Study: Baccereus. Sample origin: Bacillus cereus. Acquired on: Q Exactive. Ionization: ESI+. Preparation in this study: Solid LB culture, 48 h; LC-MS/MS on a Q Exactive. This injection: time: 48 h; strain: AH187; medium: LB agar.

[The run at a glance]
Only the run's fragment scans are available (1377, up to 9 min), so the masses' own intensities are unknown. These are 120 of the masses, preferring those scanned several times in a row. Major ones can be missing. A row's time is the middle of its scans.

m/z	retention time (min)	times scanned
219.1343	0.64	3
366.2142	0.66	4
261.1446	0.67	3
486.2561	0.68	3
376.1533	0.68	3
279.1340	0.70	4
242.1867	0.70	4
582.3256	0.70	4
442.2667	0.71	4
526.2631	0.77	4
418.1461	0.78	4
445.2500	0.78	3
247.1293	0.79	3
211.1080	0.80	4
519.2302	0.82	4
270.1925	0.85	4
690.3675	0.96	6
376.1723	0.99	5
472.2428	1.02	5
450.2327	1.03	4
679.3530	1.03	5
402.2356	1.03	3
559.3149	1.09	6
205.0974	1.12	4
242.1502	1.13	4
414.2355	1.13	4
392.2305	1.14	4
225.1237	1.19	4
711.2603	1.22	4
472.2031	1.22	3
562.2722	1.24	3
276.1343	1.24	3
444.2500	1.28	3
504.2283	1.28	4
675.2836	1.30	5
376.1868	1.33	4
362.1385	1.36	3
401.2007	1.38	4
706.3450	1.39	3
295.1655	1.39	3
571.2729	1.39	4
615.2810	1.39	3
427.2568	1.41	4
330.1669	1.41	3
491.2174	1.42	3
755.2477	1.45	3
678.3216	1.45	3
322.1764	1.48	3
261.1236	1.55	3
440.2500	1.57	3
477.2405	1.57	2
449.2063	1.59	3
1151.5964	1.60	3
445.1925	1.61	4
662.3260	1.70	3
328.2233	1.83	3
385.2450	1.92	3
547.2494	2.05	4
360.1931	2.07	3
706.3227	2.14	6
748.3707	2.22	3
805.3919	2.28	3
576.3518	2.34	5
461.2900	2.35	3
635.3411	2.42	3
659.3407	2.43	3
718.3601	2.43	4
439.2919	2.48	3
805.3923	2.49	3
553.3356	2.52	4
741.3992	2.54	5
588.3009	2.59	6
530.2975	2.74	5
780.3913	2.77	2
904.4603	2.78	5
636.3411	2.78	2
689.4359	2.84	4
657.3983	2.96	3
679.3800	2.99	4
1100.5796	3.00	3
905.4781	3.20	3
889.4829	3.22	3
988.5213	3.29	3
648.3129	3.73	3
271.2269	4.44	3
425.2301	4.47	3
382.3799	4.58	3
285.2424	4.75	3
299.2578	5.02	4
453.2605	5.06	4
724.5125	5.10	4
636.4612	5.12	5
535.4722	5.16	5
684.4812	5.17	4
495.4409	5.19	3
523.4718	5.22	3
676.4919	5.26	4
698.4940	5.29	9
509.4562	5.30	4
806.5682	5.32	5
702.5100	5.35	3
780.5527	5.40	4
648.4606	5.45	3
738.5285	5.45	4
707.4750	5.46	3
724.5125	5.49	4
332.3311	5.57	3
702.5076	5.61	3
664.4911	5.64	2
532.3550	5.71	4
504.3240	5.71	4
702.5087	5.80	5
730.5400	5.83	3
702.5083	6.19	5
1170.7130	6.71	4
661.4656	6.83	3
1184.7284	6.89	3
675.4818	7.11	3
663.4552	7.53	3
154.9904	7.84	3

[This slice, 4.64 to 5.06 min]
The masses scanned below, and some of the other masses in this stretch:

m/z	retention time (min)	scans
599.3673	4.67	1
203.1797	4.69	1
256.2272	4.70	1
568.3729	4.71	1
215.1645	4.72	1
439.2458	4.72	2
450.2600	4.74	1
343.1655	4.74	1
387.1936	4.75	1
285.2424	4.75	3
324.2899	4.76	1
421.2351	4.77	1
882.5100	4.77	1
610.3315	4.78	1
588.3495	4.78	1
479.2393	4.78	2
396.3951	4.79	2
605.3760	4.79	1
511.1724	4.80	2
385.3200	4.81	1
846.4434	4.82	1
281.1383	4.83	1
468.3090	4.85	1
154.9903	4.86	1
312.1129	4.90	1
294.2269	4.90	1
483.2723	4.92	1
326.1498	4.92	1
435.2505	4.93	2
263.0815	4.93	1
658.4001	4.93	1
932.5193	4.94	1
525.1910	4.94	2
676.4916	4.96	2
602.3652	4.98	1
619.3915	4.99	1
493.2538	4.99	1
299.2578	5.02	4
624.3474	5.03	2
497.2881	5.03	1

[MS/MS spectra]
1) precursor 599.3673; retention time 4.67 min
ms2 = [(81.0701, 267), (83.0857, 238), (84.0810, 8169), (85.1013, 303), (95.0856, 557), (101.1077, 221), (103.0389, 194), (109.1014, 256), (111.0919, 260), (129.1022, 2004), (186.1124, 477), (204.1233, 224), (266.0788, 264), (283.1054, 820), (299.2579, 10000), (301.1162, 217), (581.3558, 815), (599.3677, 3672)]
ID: By mass alone: 129.1022 C6H13N2O+, 95.0856 C7H11+, 84.0810 C5H10N+.

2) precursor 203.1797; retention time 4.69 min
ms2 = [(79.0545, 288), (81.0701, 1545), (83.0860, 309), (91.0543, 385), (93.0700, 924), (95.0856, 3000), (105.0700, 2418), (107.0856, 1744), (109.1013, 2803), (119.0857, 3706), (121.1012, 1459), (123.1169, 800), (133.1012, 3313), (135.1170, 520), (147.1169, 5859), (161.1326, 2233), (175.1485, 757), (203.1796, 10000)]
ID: The ion is C15H23+.
Fragment ions: 203.1796 C15H23+ precursor; 175.1485 C13H19+ (loss of C2H4); 161.1326 C12H17+ (loss of C3H6); 147.1169 C11H15+ (loss of C4H8); 135.1170 C10H15+ (loss of C5H8); 133.1012 C10H13+ (loss of C5H10); 123.1169 C9H15+ (loss of C6H8); 121.1012 C9H13+ (loss of C6H10); 119.0857 C9H11+ (loss of C6H12); 109.1013 C8H13+ (loss of C7H10); 107.0856 C8H11+ (loss of C7H12); 105.0700 C8H9+ (loss of C7H14); 95.0856 C7H11+; 93.0700 C7H9+; 91.0543 C7H7+; 83.0860 C6H11+; 81.0701 C6H9+; 79.0545 C6H7+

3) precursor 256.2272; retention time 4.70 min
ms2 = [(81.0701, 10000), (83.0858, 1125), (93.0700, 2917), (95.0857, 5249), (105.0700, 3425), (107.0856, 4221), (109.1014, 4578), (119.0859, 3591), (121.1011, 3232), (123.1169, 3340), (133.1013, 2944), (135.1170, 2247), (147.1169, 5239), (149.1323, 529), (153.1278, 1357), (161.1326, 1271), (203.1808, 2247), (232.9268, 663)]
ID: Ion C15H30NO2+, likely [M+NH4]+ of C15H26O2; structure open.
Fragment ions: 161.1326 C12H17+; 153.1278 C10H17O+; 135.1170 C10H15+; 133.1013 C10H13+; 123.1169 C9H15+; 121.1011 C9H13+; 119.0859 C9H11+; 109.1014 C8H13+; 107.0856 C8H11+; 105.0700 C8H9+; 95.0857 C7H11+; 93.0700 C7H9+; 83.0858 C6H11+; 81.0701 C6H9+

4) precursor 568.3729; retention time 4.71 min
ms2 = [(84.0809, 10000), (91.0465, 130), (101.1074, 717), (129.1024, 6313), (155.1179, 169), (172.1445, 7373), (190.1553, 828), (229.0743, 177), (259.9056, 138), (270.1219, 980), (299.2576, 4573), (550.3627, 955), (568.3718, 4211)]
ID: Formula candidates: C28H50N5O7+ 0.17. By mass alone: 172.1445 C8H18N3O+, 129.1024 C6H13N2O+, 101.1074 C5H13N2+, 84.0809 C5H10N+.

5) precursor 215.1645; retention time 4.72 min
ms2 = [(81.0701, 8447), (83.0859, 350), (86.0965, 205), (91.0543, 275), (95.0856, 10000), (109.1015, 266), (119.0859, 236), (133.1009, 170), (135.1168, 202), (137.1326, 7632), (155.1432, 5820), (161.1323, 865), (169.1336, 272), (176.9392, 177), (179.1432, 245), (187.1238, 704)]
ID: Ion C12H23O3+, likely [M+H]+ of C12H22O3; structure open.
Fragment ions: 161.1323 C12H17+ (loss of 3 H2O); 155.1432 C10H19O+ (loss of C2H4O2); 137.1326 C10H17+ (loss of C2H6O3); 95.0856 C7H11+; 81.0701 C6H9+

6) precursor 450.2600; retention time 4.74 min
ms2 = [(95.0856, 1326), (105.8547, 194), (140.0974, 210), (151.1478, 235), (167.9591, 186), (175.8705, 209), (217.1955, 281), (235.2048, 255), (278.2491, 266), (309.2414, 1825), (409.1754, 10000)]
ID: The ion is C21H41NO7P+. Some main peaks are unassigned, so the spectrum may be mixed.

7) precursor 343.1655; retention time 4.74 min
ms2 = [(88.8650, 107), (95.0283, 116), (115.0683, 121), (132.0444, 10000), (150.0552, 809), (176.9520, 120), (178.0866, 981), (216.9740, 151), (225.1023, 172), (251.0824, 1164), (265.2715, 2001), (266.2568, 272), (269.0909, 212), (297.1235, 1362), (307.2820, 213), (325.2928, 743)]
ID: Tentatively CCOC(=O)Nc1ccccc1Cc1ccccc1NC(=O)OCC or a related isomer (C19H22N2O4, [M+H]+).
Fragment ions: 297.1235 C17H17N2O3+ (loss of C2H6O); 178.0866 C10H12NO2+; 150.0552 C8H8NO2+; 132.0444 C8H6NO+
Ranked candidates for C19H22N2O4 [M+H]+: 0.32 CCOC(=O)Nc1ccccc1Cc1ccccc1NC(=O)OCC; 0.26 CCOC(=O)Nc1ccc(Cc2ccc(NC(=O)OCC)cc2)cc1; 0.06 CCOC(=O)Nc1ccc(Cc2ccccc2NC(=O)OCC)cc1; 0.36 other

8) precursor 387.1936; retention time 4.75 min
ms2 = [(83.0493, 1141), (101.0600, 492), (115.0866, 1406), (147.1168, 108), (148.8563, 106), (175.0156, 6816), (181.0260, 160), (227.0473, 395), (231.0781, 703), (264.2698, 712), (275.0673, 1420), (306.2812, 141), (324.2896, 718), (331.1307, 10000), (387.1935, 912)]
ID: Ion formula probably C21H27N2O5+. A better scan would help confirm this.

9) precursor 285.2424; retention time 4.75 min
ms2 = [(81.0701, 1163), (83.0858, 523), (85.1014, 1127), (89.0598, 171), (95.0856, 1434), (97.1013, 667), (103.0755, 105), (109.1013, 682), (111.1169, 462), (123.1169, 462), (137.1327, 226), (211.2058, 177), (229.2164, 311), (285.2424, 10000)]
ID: The ion is C17H33O3+.
Fragment ions: 285.2424 C17H33O3+ precursor; 229.2164 C14H29O2+ (loss of C3H4O); 211.2058 C14H27O+ (loss of C3H6O2); 137.1327 C10H17+; 123.1169 C9H15+; 111.1169 C8H15+; 109.1013 C8H13+; 103.0755 C5H11O2+; 97.1013 C7H13+; 95.0856 C7H11+; 85.1014 C6H13+; 83.0858 C6H11+; 81.0701 C6H9+

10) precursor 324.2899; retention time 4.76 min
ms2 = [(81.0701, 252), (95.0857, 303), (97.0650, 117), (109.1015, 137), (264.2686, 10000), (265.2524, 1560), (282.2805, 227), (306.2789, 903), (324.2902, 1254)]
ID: The ion is C20H38NO2+.
Fragment ions: 324.2902 C20H38NO2+ precursor; 306.2789 C20H36NO+ (loss of H2O); 265.2524 C18H33O+ (loss of C2H5NO); 264.2686 C18H34N+ (loss of C2H4O2)

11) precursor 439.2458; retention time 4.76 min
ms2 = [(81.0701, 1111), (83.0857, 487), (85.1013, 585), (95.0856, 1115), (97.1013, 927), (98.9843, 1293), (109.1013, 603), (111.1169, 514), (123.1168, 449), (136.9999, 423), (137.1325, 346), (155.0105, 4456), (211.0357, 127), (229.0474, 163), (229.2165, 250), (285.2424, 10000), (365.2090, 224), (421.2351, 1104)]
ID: The ion is C20H40O8P+.
Fragment ions: 421.2351 C20H38O7P+ (loss of H2O); 285.2424 C17H33O3+; 155.0105 C3H8O5P+; 136.9999 C3H6O4P+; 123.1168 C9H15+; 111.1169 C8H15+; 109.1013 C8H13+; 98.9843 H4O4P+; 97.1013 C7H13+; 95.0856 C7H11+; 85.1013 C6H13+; 83.0857 C6H11+; 81.0701 C6H9+

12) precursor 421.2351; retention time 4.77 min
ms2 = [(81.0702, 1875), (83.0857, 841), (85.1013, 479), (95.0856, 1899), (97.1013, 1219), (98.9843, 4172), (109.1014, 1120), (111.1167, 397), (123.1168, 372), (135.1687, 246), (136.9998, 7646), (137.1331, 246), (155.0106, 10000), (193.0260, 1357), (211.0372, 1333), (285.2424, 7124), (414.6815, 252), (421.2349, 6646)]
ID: Likely the lipid LPG 14:0 (C20H41O9P, [M+H-2H2O]+).
Fragment ions: 421.2349 C20H38O7P+ precursor; 285.2424 C17H33O3+; 211.0372 C6H12O6P+; 193.0260 C6H10O5P+; 155.0106 C3H8O5P+; 136.9998 C3H6O4P+; 109.1014 C8H13+; 98.9843 H4O4P+; 97.1013 C7H13+; 95.0856 C7H11+; 85.1013 C6H13+; 83.0857 C6H11+; 81.0702 C6H9+

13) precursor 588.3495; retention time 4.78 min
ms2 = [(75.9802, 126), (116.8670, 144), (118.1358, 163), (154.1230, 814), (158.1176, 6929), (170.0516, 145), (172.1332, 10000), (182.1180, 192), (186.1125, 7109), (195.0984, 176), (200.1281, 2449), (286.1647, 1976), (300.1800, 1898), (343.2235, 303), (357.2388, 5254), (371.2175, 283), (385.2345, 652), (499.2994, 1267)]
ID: Formula candidates: C28H50N3O10+ 0.22. By mass alone: 172.1332 C9H18NO2+, 158.1176 C8H16NO2+, 154.1230 C9H16NO+.

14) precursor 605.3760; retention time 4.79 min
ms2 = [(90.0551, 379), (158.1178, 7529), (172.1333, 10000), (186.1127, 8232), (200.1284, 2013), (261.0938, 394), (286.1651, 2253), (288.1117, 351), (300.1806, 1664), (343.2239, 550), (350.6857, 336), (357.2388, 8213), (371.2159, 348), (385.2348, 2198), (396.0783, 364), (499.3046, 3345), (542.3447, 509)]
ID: By mass alone: 172.1333 C9H18NO2+, 158.1178 C8H16NO2+.

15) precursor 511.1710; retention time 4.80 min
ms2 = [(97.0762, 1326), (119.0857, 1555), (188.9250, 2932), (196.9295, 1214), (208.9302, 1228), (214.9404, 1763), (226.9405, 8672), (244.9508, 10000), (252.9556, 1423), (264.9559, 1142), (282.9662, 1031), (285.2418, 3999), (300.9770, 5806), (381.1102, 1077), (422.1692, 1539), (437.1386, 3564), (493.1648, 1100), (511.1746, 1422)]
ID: By mass alone: 119.0857 C9H11+, 97.0762 C5H9N2+.

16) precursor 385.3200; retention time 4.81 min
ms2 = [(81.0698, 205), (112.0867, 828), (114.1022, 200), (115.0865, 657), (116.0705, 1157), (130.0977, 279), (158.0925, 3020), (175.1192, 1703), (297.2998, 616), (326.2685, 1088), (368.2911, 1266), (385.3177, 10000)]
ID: Ion C20H41N4O3+, likely [M+H]+ of C20H40N4O3; structure open. Likely class: Carboxylic acids and derivatives.
Fragment ions: 385.3177 C20H41N4O3+ precursor; 368.2911 C20H38N3O3+ (loss of NH3); 326.2685 C19H36NO3+ (loss of CH5N3); 175.1192 C6H15N4O2+; 158.0925 C6H12N3O2+; 130.0977 C5H12N3O+; 116.0705 C5H10NO2+; 115.0865 C5H11N2O+; 114.1022 C5H12N3+; 112.0867 C5H10N3+; 81.0698 C6H9+
Ranked candidates for C20H40N4O3 [M+H]+: 0.21 C14:0 N-Acyl Arginine, CCCCCCCCCCCCCC(=O)NC(CCCN=C(N)N)C(=O)O; 0.79 other

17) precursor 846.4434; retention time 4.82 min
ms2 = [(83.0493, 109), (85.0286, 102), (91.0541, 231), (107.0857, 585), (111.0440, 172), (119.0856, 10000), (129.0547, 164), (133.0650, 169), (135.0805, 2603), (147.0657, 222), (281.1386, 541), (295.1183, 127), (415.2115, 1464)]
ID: By mass alone: 135.0805 C9H11O+, 119.0856 C9H11+, 107.0857 C8H11+.

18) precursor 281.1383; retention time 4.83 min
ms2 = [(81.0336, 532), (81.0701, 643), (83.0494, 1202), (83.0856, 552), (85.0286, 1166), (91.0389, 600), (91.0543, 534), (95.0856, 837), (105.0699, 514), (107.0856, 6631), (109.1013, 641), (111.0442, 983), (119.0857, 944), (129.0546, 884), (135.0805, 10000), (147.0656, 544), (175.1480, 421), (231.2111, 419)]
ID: The ion is C15H21O5+.
Fragment ions: 175.1480 C13H19+; 147.0656 C6H11O4+; 135.0805 C9H11O+; 129.0546 C6H9O3+; 119.0857 C9H11+; 111.0442 C6H7O2+; 109.1013 C8H13+; 107.0856 C8H11+; 105.0699 C8H9+; 95.0856 C7H11+; 91.0543 C7H7+; 91.0389 C3H7O3+; 85.0286 C4H5O2+; 83.0856 C6H11+; 83.0494 C5H7O+; 81.0701 C6H9+; 81.0336 C5H5O+
Ranked candidates for C15H22O6 [M+H-H2O]+: 0.09 Cc1ccc(C2OC(CO)C(O)C(C(O)CO)O2)cc1C; 0.05 Cc1ccc(C2OCC(O)C(C(O)C(O)CO)O2)c(C)c1; 0.86 other

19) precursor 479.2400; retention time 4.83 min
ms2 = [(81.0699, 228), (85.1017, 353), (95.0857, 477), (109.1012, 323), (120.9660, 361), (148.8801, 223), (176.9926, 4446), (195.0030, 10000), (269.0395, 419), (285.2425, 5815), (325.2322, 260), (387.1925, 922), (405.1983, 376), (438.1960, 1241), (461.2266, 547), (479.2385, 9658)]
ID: [M+Na]+ of LPG 14:0, C20H41O9P.
Fragment ions: 479.2385 C20H41NaO9P+ precursor; 461.2266 C20H39NaO8P+ (loss of H2O); 285.2425 C17H33O3+; 269.0395 C6H15NaO8P+; 195.0030 C3H9NaO6P+; 176.9926 C3H7NaO5P+; 95.0857 C7H11+

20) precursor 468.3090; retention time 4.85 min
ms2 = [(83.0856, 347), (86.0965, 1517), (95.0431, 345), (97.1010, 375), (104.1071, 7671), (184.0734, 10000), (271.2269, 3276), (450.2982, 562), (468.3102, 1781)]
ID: Fragments are those of a lysophosphatidylcholine. Mass fits LPC 14:0, C22H46NO7P, as [M+H]+.
Fragment ions: 468.3102 C22H47NO7P+ precursor; 450.2982 C22H45NO6P+ (loss of H2O); 271.2269 C16H31O3+; 184.0734 C5H15NO4P+; 104.1071 C5H14NO+; 86.0965 C5H12N+

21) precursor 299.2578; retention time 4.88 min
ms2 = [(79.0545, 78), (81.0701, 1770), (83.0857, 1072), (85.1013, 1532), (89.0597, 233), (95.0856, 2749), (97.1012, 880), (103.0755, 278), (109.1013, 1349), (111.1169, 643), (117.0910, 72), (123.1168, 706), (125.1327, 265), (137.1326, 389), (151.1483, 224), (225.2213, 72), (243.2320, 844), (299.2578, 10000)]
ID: The ion is C18H35O3+.
Fragment ions: 299.2578 C18H35O3+ precursor; 243.2320 C15H31O2+ (loss of C3H4O); 151.1483 C11H19+; 137.1326 C10H17+; 125.1327 C9H17+; 123.1168 C9H15+; 111.1169 C8H15+; 109.1013 C8H13+; 103.0755 C5H11O2+; 97.1012 C7H13+; 95.0856 C7H11+; 85.1013 C6H13+; 83.0857 C6H11+; 81.0701 C6H9+

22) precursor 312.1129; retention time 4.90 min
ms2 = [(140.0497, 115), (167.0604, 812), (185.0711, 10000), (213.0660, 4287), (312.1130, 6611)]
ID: Ion C20H14N3O+, likely [M+H]+ of C20H13N3O; structure open.
Fragment ions: 312.1130 C20H14N3O+ precursor; 185.0711 C11H9N2O+; 167.0604 C11H7N2+
Ranked candidates for C20H13N3O [M+H]+: 0.16 (1H-Indol-3-yl)(9H-pyrido[3,4-b]indol-1-yl)methanone, O=C(c1c[nH]c2ccccc12)c1nccc2c1[nH]c1ccccc12; 0.10 Marinoquinoline F, O=C(c1c[nH]c2ccccc12)c1nc2ccccc2c2cc[nH]c12; 0.74 other

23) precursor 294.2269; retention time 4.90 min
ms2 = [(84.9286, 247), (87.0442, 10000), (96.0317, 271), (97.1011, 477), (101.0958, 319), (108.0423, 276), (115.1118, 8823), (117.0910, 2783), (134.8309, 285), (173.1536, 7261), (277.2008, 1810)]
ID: Ion C14H32NO5+, likely [M+NH4]+ of C14H28O5; structure open.
Fragment ions: 277.2008 C14H29O5+ (loss of NH3); 173.1536 C10H21O2+; 117.0910 C6H13O2+; 115.1118 C7H15O+; 97.1011 C7H13+; 87.0442 C4H7O2+
Ranked candidates for C14H28O5 [M+NH4]+: 0.09 2-[2-(2-butoxypropoxy)propoxy]propyl formate, CCCCOC(C)COC(C)COC(C)COC=O; 0.07 CCCCOCC(C)OCC(C)OCC(C)OC=O (in silico); 0.03 CCCCOCCCOCCCOCCCOC=O (in silico); 0.03 2-[2-(2-butan-2-yloxypropoxy)propoxy]propyl formate, CCC(C)OC(C)COC(C)COC(C)COC=O; 0.78 other

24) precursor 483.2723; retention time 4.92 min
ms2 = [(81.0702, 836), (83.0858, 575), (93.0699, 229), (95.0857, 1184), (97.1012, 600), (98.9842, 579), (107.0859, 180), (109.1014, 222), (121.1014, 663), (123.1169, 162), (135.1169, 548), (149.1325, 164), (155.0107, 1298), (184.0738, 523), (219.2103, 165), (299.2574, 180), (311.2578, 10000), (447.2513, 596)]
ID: Ion C22H44O9P+, likely [M+H]+ of C22H43O9P; structure open.
Fragment ions: 447.2513 C22H40O7P+ (loss of 2 H2O); 311.2578 C19H35O3+; 155.0107 C3H8O5P+; 135.1169 C10H15+; 121.1014 C9H13+; 98.9842 H4O4P+; 97.1012 C7H13+; 95.0857 C7H11+; 83.0858 C6H11+; 81.0702 C6H9+

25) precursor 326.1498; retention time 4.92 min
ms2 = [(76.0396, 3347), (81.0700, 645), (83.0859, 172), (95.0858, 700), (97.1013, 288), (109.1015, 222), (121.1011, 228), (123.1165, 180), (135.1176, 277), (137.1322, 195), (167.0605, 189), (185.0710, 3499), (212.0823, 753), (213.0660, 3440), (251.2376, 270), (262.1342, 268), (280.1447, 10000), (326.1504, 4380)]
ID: Ion C18H20N3O3+, likely [M+H]+ of C18H19N3O3; structure open.
Fragment ions: 326.1504 C18H20N3O3+ precursor; 280.1447 C17H18N3O+ (loss of CH2O2); 213.0660 C12H9N2O2+; 212.0823 C12H10N3O+; 185.0710 C11H9N2O+; 95.0858 C7H11+; 81.0700 C6H9+; 76.0396 C2H6NO2+

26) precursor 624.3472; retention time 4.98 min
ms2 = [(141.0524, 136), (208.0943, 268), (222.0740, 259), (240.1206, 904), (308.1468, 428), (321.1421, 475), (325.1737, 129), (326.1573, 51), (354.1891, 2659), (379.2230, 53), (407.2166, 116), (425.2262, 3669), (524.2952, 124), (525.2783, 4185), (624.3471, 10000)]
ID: Ion C29H51N3NaO10+, likely [M+Na]+ of C29H51N3O10; structure open.
Fragment ions: 624.3471 C29H51N3NaO10+ precursor; 525.2783 C24H42N2NaO9+ (loss of C5H9NO); 425.2262 C19H34N2NaO7+; 354.1891 C16H29NNaO6+; 321.1421 C14H22N2NaO5+; 308.1468 C14H23NNaO5+; 240.1206 C10H19NNaO4+; 222.0740 C9H13NNaO4+; 208.0943 C9H15NNaO3+

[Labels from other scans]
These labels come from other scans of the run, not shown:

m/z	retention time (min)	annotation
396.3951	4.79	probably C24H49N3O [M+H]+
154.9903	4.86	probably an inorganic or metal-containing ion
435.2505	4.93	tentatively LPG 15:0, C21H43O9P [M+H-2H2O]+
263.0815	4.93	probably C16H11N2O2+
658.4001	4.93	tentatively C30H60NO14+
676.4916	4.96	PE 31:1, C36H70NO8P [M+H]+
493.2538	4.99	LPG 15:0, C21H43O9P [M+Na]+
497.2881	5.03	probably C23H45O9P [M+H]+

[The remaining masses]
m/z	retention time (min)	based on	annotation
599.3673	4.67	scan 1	no label
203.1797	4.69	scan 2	C15H23+
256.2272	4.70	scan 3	probably C15H26O2 [M+NH4]+
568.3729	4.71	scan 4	no label
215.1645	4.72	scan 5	probably C12H22O3 [M+H]+
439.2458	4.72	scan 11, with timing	probably [M+H-H2O]+ of the molecule that gives 421.2351 (likely LPG 14:0)
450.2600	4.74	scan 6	probably C21H41NO7P+ (the spectrum may be mixed)
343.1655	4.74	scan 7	tentatively CCOC(=O)Nc1ccccc1Cc1ccccc1NC(=O)OCC or an isomer, C19H22N2O4 [M+H]+, usually a lab contaminant
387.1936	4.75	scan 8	tentatively C21H27N2O5+
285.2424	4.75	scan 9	C17H33O3+
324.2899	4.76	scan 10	C20H38NO2+
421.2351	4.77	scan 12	likely LPG 14:0, C20H41O9P [M+H-2H2O]+
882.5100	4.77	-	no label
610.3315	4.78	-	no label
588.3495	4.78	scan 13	no label
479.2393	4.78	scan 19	LPG 14:0, C20H41O9P [M+Na]+
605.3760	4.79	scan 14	no label
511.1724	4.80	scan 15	no label
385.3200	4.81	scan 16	probably C20H40N4O3 [M+H]+
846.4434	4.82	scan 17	no label
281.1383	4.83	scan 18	C15H21O5+
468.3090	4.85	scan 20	LPC 14:0, C22H46NO7P [M+H]+
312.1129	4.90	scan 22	probably C20H13N3O [M+H]+
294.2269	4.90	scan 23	probably C14H28O5 [M+NH4]+
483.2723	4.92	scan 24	probably C22H43O9P [M+H]+
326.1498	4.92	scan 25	probably C18H19N3O3 [M+H]+
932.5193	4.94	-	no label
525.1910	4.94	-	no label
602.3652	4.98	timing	probably [M+H]+ of the molecule that gives 624.3474 (C29H51N3O10)
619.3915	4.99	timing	probably [M+NH4]+ of the molecule that gives 624.3474 (C29H51N3O10)
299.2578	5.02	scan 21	C18H35O3+
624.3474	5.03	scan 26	probably C29H51N3O10 [M+Na]+

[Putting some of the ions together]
- At 4.77 min, 2 masses probably come from one molecule, likely LPG 14:0 (C20H41O9P): 421.2351 [M+H-2H2O]+ and 439.2458 [M+H-H2O]+.
- At 5.03 min, 3 masses probably come from one molecule, C29H51N3O10: 624.3474 [M+Na]+, 602.3652 [M+H]+ and 619.3915 [M+NH4]+.